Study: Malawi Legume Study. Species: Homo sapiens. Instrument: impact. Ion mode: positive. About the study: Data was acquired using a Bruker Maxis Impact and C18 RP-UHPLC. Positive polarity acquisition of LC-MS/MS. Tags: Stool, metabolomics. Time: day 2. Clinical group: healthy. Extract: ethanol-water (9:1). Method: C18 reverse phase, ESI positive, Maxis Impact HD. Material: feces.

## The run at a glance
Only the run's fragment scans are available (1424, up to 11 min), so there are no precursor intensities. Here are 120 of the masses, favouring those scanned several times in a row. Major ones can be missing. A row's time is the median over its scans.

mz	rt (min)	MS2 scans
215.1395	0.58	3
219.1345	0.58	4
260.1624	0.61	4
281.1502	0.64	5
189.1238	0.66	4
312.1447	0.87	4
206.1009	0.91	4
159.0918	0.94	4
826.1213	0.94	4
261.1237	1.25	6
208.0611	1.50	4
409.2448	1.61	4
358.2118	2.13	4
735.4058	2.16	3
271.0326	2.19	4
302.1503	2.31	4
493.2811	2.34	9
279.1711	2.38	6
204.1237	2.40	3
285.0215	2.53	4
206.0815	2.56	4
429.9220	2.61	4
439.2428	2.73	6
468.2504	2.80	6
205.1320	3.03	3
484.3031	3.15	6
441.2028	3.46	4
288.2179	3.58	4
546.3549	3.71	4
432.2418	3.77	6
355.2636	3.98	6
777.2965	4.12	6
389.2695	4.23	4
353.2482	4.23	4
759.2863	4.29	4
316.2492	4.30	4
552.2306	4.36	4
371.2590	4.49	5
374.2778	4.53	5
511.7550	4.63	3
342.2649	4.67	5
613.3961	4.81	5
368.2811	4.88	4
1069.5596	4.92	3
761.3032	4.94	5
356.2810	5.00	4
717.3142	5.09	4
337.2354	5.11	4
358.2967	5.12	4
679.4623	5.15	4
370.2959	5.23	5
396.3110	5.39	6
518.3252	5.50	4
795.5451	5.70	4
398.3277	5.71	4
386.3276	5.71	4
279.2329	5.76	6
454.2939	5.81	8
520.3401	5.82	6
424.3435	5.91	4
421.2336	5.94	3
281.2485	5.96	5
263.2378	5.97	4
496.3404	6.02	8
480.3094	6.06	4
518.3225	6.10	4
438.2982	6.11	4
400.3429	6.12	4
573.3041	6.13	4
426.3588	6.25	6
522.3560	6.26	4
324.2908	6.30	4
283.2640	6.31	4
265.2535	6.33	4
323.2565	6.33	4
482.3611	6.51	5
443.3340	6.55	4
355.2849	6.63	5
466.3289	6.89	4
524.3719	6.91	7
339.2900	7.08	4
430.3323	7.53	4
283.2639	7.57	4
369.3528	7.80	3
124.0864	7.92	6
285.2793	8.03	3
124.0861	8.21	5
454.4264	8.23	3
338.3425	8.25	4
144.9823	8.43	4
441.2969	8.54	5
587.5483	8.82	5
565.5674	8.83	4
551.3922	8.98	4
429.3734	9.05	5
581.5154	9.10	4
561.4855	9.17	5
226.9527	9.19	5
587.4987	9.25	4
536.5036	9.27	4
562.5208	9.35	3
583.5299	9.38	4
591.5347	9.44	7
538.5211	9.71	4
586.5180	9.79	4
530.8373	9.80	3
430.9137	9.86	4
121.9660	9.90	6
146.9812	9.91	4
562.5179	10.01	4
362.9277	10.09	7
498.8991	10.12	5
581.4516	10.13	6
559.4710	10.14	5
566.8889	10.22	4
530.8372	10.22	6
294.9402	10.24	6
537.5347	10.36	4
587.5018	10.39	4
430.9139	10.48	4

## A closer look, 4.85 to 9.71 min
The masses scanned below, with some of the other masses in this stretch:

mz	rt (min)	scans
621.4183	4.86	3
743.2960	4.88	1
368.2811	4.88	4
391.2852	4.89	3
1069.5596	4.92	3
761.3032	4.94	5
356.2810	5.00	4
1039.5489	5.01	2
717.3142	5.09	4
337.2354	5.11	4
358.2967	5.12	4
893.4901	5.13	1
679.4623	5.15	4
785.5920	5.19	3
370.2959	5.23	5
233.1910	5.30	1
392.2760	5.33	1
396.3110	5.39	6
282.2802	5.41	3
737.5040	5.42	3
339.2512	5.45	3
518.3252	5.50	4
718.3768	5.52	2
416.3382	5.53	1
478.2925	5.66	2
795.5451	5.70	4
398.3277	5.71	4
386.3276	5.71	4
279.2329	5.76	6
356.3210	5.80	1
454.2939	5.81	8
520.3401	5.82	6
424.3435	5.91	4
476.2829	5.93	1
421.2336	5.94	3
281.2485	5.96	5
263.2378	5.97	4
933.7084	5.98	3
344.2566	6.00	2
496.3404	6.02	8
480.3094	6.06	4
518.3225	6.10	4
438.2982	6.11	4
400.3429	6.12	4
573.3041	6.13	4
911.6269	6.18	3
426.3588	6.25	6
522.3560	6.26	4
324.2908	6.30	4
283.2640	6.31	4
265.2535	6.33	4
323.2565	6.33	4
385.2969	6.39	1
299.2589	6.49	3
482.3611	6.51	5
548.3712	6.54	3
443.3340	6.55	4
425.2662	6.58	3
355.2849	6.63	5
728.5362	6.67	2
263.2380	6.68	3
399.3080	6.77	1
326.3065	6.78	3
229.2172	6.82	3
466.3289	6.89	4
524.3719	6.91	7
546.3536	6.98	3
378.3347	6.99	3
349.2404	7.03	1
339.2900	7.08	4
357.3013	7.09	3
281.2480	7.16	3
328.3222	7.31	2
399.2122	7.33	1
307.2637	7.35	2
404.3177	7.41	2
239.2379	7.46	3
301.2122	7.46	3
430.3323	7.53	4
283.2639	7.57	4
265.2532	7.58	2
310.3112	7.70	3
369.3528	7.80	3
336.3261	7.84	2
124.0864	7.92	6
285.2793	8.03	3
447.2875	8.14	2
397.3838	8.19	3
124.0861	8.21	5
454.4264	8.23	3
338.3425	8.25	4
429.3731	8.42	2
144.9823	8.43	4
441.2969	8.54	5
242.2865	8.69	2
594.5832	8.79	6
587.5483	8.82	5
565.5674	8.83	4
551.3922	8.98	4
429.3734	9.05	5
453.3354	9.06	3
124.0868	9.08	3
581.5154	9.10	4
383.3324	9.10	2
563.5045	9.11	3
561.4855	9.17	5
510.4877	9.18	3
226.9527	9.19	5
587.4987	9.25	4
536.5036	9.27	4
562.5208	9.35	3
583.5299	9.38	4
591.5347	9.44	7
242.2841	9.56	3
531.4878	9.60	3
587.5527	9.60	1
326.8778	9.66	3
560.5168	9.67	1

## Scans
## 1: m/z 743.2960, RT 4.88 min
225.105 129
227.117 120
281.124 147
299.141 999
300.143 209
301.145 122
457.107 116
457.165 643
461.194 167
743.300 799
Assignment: Best ion formula, uncertain: C39H43N4O11+. A better scan would help confirm this.
Assigned peaks:
  743.300 C39H43N4O11+ precursor
  457.107 C25H17N2O7+
  299.141 C17H19N2O3+
  227.117 C14H15N2O+

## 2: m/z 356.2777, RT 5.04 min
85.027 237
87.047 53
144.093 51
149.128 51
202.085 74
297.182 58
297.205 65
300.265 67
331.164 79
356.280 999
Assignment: Best ion formula, uncertain: C20H38NO4+. A better scan would help confirm this.

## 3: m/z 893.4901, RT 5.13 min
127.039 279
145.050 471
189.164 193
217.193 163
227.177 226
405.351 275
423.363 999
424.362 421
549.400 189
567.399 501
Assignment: Best ion formula, uncertain: C47H73O16+.
Assigned peaks:
  549.400 C29H57O9+
  423.363 C30H47O+
  405.351 C30H45+
  189.164 C14H21+
  145.050 C6H9O4+
  127.039 C6H7O3+

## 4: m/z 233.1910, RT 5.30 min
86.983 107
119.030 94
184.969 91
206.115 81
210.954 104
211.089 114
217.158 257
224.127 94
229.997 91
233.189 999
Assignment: Best ion formula, uncertain: C16H25O+. A better scan would help confirm this.

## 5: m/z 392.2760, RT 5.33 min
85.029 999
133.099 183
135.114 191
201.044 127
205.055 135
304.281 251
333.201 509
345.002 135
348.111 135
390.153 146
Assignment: Losses from the precursor: C3H9N to 333.201. Fragments with one fitting formula: 85.029 C4H5O2+. No formula scored well. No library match.

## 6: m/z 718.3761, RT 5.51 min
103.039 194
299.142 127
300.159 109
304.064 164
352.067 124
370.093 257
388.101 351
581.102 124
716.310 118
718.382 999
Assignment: Fragments with one fitting formula: 103.039 C4H7O3+. No formula scored well. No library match.

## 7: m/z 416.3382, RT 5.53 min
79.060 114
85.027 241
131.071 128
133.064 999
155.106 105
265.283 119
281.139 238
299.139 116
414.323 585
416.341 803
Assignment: Best ion formula, uncertain: C23H46NO5+. Another ion of the same compound would help confirm this.

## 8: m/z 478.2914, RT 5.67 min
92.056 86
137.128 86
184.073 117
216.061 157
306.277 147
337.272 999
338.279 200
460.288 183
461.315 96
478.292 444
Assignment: Best ion formula, uncertain: C23H45NO7P+. A better scan would help confirm this.

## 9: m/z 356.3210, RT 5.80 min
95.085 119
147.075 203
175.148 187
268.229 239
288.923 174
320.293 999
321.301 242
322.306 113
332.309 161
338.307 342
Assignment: Fragments with one fitting formula: 95.085 C7H11+. No formula scored well. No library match.

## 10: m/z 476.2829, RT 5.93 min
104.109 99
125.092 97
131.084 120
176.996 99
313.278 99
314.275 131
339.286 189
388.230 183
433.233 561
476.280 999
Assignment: No formula scored well. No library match.

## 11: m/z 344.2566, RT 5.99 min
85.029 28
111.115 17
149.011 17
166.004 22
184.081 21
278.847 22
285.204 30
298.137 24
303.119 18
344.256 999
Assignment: Composition C20H35NNaO2+; not identified further. Another ion of the same compound would help confirm this.

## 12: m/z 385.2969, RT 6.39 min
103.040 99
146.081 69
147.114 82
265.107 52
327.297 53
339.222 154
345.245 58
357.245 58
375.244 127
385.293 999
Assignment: Fragments with one fitting formula: 146.081 C6H12NO3+. No formula scored well. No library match.

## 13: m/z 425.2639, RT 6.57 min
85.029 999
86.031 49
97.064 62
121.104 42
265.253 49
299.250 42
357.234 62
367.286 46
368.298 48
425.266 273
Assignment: Best ion formula, uncertain: C22H37N2O6+. A better scan would help confirm this.
Assigned peaks:
  425.266 C22H37N2O6+ precursor
  299.250 C20H31N2+ (C2H6O6 lost)
  265.253 C18H33O+ (C4H4N2O5 lost)
  97.064 C6H9O+
  85.029 C4H5O2+

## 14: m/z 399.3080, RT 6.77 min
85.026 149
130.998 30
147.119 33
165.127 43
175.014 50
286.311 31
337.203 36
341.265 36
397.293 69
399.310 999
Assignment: Composition C21H44NaO5+; not identified further. Another ion of the same compound would help confirm this.

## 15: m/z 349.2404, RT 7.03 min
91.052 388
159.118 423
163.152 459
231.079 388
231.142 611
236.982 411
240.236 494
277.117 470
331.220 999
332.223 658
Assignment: Fragments with one fitting formula: 159.118 C12H15+. No formula scored well. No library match.

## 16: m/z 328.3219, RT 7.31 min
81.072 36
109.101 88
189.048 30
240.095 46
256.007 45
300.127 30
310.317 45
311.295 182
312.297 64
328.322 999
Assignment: Composition C20H42NO2+; not identified further.

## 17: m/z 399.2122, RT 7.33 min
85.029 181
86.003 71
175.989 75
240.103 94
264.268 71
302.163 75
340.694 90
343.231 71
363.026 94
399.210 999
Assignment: Fragments with one fitting formula: 85.029 C4H5O2+. No formula scored well. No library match.

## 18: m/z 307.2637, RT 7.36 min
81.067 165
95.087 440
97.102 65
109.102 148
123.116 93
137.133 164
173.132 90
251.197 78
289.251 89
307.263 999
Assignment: Composition C20H35O2+; not identified further. A better scan would help confirm this.

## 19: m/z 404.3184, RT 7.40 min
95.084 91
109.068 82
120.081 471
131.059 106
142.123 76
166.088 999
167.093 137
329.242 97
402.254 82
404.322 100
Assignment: [M+H]+ of C25H41NO3; probably Phe-C16:0, CCCCCCCCCCCCCCCC(=O)NC(Cc1ccccc1)C(=O)O or a near isomer. Likely class: Carboxylic acids and derivatives.
Assigned peaks:
  404.322 C25H42NO3+ precursor
  166.088 C9H12NO2+
  142.123 C8H16NO+
  120.081 C8H10N+
Structure candidates for C25H41NO3 [M+H]+, most likely first:
  Phe-C16:0, CCCCCCCCCCCCCCCC(=O)NC(Cc1ccccc1)C(=O)O: 0.45
  none of these: 0.55

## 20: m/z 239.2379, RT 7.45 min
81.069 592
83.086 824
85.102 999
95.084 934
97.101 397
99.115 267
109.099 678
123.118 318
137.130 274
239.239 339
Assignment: Composition C16H31O+; not identified further. A better scan would help confirm this. Some main peaks are unassigned, so the spectrum may be mixed.

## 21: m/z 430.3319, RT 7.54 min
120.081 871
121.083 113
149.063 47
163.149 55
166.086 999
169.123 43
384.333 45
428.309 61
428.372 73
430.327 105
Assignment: Composition C27H44NO3+; not identified further. A better scan would help confirm this.
Assigned peaks:
  169.123 C10H17O2+
  166.086 C9H12NO2+
  163.149 C12H19+
  120.081 C8H10N+

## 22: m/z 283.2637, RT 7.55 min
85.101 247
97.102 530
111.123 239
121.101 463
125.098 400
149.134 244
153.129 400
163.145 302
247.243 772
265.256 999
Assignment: Composition C18H35O2+; not identified further.

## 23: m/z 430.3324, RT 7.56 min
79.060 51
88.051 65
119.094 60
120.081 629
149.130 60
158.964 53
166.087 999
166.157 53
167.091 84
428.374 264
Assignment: Composition C27H44NO3+; not identified further. A better scan would help confirm this.
Assigned peaks:
  166.087 C9H12NO2+
  120.081 C8H10N+

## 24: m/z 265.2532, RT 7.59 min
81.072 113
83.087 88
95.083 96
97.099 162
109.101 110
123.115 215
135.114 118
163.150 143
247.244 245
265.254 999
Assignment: Composition C18H33O+; not identified further.

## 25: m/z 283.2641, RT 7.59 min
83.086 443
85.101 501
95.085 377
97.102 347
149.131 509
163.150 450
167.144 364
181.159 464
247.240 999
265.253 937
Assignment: Composition C18H35O2+; not identified further.
Assigned peaks:
  265.253 C18H33O+ (H2O lost)
  181.159 C12H21O+ (C6H14O lost)
  167.144 C11H19O+ (C7H16O lost)
  97.102 C7H13+ (C11H22O2 lost)
  95.085 C7H11+ (C11H24O2 lost)
  85.101 C6H13+ (C12H22O2 lost)
  83.086 C6H11+

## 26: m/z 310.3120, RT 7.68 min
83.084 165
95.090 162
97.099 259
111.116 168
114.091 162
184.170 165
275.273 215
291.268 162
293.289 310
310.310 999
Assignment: Best ion formula, uncertain: C20H40NO+.

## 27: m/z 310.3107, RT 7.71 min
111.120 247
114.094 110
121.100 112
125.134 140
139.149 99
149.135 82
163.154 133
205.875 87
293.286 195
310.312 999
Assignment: Best ion formula, uncertain: C20H40NO+.

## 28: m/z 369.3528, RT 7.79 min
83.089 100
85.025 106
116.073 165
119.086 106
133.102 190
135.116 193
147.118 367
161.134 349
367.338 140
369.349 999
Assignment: Fragments with one fitting formula: 147.118 C11H15+, 133.102 C10H13+, 119.086 C9H11+. No formula scored well. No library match.

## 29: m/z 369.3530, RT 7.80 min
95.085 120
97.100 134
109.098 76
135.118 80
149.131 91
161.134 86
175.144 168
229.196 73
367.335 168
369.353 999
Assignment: Best ion formula, uncertain: C27H45+.

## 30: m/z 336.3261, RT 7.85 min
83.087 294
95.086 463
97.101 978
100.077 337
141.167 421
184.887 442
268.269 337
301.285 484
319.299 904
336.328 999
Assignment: Best ion formula, uncertain: C22H42NO+.

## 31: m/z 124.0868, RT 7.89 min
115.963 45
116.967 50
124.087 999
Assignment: Composition C6H10N3+; not identified further. A better scan would help confirm this.

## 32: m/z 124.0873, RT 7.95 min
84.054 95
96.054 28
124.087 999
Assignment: Composition C6H10N3+; not identified further. A better scan would help confirm this.

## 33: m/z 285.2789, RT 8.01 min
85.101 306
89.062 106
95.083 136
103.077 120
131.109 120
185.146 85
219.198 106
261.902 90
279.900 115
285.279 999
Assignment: Composition C18H37O2+; not identified further.

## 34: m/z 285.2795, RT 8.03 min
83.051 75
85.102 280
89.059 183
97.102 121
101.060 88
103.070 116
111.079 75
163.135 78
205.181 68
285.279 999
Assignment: A weak lead: FA 18:0, C18H36O2, [M+H]+.

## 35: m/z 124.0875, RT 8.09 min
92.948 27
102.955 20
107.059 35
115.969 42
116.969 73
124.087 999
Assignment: Best ion formula, uncertain: C6H10N3+.

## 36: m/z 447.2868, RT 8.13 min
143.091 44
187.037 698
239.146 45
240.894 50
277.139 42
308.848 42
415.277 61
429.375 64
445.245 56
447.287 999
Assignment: C28H40NaO3+; most likely C28H40O3 as [M+Na]+. No structure assigned. A better scan would help confirm this.
Assigned peaks:
  447.287 C28H40NaO3+ precursor
  187.037 C9H8NaO3+

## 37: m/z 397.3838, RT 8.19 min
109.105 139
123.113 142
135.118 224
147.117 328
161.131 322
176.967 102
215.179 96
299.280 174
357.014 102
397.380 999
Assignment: Fragments with one fitting formula: 135.118 C10H15+. No formula scored well. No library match.

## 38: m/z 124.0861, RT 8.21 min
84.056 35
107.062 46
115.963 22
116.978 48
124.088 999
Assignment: C6H10N3+; most likely C6H9N3 as [M+H]+. No structure assigned. A better scan would help confirm this.
Assigned peaks:
  124.088 C6H10N3+ precursor
  107.062 C6H7N2+ (NH3 lost)
  84.056 C3H6N3+ (C3H4 lost)
Structure candidates for C6H9N3 [M+H]+, most likely first:
  benzene-1,3,5-triamine, Nc1cc(N)cc(N)c1: 0.25
  benzene-1,2,4-triamine, Nc1ccc(N)c(N)c1: 0.09
  none of these: 0.66

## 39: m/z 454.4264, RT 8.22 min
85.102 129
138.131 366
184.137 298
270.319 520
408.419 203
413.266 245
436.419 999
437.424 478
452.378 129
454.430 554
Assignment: Composition C28H56NO3+; not identified further. A better scan would help confirm this.

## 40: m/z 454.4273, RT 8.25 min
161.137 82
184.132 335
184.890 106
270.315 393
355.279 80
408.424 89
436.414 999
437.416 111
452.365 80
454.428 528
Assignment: Best ion formula, uncertain: C28H56NO3+.
Assigned peaks:
  454.428 C28H56NO3+ precursor
  436.414 C28H54NO2+ (H2O lost)
  408.424 C27H54NO+ (CH2O2 lost)
  270.315 C18H40N+ (C10H16O3 lost)

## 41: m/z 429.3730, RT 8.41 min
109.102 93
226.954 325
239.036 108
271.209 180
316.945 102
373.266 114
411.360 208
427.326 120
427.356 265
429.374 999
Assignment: Composition C29H49O2+; not identified further.

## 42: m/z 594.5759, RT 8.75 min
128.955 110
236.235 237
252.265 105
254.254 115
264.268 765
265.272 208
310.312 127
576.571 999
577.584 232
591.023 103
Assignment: No formula scored well. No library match.

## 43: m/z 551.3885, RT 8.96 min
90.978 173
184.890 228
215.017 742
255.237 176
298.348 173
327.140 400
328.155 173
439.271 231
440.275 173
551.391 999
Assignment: Best ion formula, uncertain: C30H56NaO7+. A better scan would help confirm this.

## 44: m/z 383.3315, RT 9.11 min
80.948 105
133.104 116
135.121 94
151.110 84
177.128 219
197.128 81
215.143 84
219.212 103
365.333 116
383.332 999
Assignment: Best ion formula, uncertain: C27H43O+.

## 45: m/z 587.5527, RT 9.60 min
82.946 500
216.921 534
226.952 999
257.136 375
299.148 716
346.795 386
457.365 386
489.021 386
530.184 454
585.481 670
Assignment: No formula scored well. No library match.

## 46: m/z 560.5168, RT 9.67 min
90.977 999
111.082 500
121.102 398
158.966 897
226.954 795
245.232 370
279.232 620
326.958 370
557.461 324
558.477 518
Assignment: Fragments with one fitting formula: 121.102 C9H13+, 111.082 C7H11O+. No formula scored well. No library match.

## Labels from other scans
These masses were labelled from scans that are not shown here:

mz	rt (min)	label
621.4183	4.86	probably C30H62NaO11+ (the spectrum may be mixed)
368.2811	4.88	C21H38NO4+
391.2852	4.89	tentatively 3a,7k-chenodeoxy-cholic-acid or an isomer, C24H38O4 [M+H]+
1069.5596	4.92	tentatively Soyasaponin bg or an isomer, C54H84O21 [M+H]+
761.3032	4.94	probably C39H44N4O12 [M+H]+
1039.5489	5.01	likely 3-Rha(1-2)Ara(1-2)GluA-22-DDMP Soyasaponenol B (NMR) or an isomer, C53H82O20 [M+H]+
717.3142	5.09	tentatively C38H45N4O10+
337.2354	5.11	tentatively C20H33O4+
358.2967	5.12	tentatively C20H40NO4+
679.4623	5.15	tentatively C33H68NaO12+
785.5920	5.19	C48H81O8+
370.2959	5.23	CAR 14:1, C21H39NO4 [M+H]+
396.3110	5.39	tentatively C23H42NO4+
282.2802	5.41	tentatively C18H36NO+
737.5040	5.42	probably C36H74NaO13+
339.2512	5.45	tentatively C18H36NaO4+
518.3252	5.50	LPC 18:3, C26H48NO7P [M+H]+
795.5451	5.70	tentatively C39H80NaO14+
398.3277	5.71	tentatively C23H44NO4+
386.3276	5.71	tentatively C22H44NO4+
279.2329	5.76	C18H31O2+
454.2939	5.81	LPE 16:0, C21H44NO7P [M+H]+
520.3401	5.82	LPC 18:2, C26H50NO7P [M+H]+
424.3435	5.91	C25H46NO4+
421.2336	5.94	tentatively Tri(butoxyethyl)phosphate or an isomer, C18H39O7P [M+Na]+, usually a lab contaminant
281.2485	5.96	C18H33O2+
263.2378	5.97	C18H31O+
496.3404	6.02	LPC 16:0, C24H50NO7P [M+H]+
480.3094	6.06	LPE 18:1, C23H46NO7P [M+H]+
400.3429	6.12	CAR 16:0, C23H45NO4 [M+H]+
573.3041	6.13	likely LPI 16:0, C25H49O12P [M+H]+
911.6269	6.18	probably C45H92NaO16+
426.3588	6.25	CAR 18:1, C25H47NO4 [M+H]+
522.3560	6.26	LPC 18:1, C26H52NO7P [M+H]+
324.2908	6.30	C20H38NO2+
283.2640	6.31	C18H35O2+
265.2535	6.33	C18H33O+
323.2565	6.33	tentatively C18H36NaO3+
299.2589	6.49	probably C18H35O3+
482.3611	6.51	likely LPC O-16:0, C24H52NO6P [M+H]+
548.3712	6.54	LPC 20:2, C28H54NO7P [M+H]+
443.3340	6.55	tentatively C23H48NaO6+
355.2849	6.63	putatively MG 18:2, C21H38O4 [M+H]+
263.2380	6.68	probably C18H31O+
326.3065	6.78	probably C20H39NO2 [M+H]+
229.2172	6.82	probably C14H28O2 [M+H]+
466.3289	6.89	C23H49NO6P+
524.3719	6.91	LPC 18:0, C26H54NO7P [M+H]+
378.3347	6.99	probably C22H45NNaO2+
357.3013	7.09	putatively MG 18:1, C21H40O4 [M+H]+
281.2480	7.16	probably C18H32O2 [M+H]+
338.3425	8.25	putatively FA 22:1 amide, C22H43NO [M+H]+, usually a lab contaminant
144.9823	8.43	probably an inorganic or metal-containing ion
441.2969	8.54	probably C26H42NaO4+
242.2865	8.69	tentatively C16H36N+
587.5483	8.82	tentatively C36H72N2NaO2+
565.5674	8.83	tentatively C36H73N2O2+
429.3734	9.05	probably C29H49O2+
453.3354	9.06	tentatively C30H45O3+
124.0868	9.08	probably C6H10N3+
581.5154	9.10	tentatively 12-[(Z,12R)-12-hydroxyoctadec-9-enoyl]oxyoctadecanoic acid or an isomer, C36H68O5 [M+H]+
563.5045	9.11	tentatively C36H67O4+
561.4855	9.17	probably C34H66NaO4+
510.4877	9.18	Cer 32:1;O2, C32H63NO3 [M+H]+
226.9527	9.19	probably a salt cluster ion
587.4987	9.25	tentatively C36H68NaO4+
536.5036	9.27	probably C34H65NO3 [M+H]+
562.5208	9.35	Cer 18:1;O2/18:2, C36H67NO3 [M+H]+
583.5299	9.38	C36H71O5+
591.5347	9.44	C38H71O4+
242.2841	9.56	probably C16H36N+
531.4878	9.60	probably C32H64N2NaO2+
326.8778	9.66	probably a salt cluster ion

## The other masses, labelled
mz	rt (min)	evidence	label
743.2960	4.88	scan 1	tentatively C39H43N4O11+
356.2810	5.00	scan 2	tentatively C20H38NO4+
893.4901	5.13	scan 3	tentatively C47H73O16+
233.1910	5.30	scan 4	tentatively C16H25O+
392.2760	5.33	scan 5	unknown
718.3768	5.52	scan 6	unknown
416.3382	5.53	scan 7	tentatively C23H46NO5+
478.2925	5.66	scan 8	tentatively C23H45NO7P+
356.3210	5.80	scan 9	unknown
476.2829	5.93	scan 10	unknown
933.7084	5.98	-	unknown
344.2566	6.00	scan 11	probably C20H35NNaO2+
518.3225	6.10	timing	probably [M+Na]+ of the molecule that gives 496.3404 (LPC 16:0)
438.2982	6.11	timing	probably [M+K]+ of the molecule that gives 400.3429 (CAR 16:0)
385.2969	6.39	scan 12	unknown
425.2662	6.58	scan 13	tentatively C22H37N2O6+
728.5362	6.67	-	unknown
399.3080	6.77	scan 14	probably C21H44NaO5+
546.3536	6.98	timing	probably [M+Na]+ of the molecule that gives 524.3719 (LPC 18:0)
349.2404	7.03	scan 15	unknown
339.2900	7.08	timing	probably [M+H-H2O]+ of the molecule that gives 357.3013 (putatively MG 18:1)
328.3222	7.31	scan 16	probably C20H42NO2+
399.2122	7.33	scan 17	unknown
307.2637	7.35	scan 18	probably C20H35O2+
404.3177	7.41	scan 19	likely Phe-C16:0 or an isomer, C25H41NO3 [M+H]+
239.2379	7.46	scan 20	probably C16H31O+ (the spectrum may be mixed)
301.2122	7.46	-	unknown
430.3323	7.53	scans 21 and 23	probably C27H44NO3+
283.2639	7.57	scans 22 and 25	probably C18H35O2+
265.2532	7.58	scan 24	probably C18H33O+
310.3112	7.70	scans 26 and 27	tentatively C20H40NO+
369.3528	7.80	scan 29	tentatively C27H45+
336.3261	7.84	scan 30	tentatively C22H42NO+
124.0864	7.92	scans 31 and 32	probably C6H10N3+
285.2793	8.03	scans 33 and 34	tentatively FA 18:0, C18H36O2 [M+H]+
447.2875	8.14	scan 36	probably C28H40O3 [M+Na]+
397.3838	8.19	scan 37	unknown
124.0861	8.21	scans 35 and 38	probably C6H9N3 [M+H]+
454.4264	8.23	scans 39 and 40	probably C28H56NO3+
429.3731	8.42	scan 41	probably C29H49O2+
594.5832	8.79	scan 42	unknown
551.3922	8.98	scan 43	tentatively C30H56NaO7+
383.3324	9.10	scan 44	tentatively C27H43O+
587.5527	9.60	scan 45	unknown
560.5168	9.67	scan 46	unknown

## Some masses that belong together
- At 6.02 min, 2 masses probably come from one molecule, LPC 16:0 (C24H50NO7P): 496.3404 [M+H]+ and 518.3225 [M+Na]+.
- At 6.12 min, 2 masses probably come from one molecule, CAR 16:0 (C23H45NO4): 400.3429 [M+H]+ and 438.2982 [M+K]+.
- At 6.91 min, 2 masses probably come from one molecule, LPC 18:0 (C26H54NO7P): 524.3719 [M+H]+ and 546.3536 [M+Na]+.
- At 7.09 min, 2 masses probably come from one molecule, putatively MG 18:1 (C21H40O4): 357.3013 [M+H]+ and 339.2900 [M+H-H2O]+.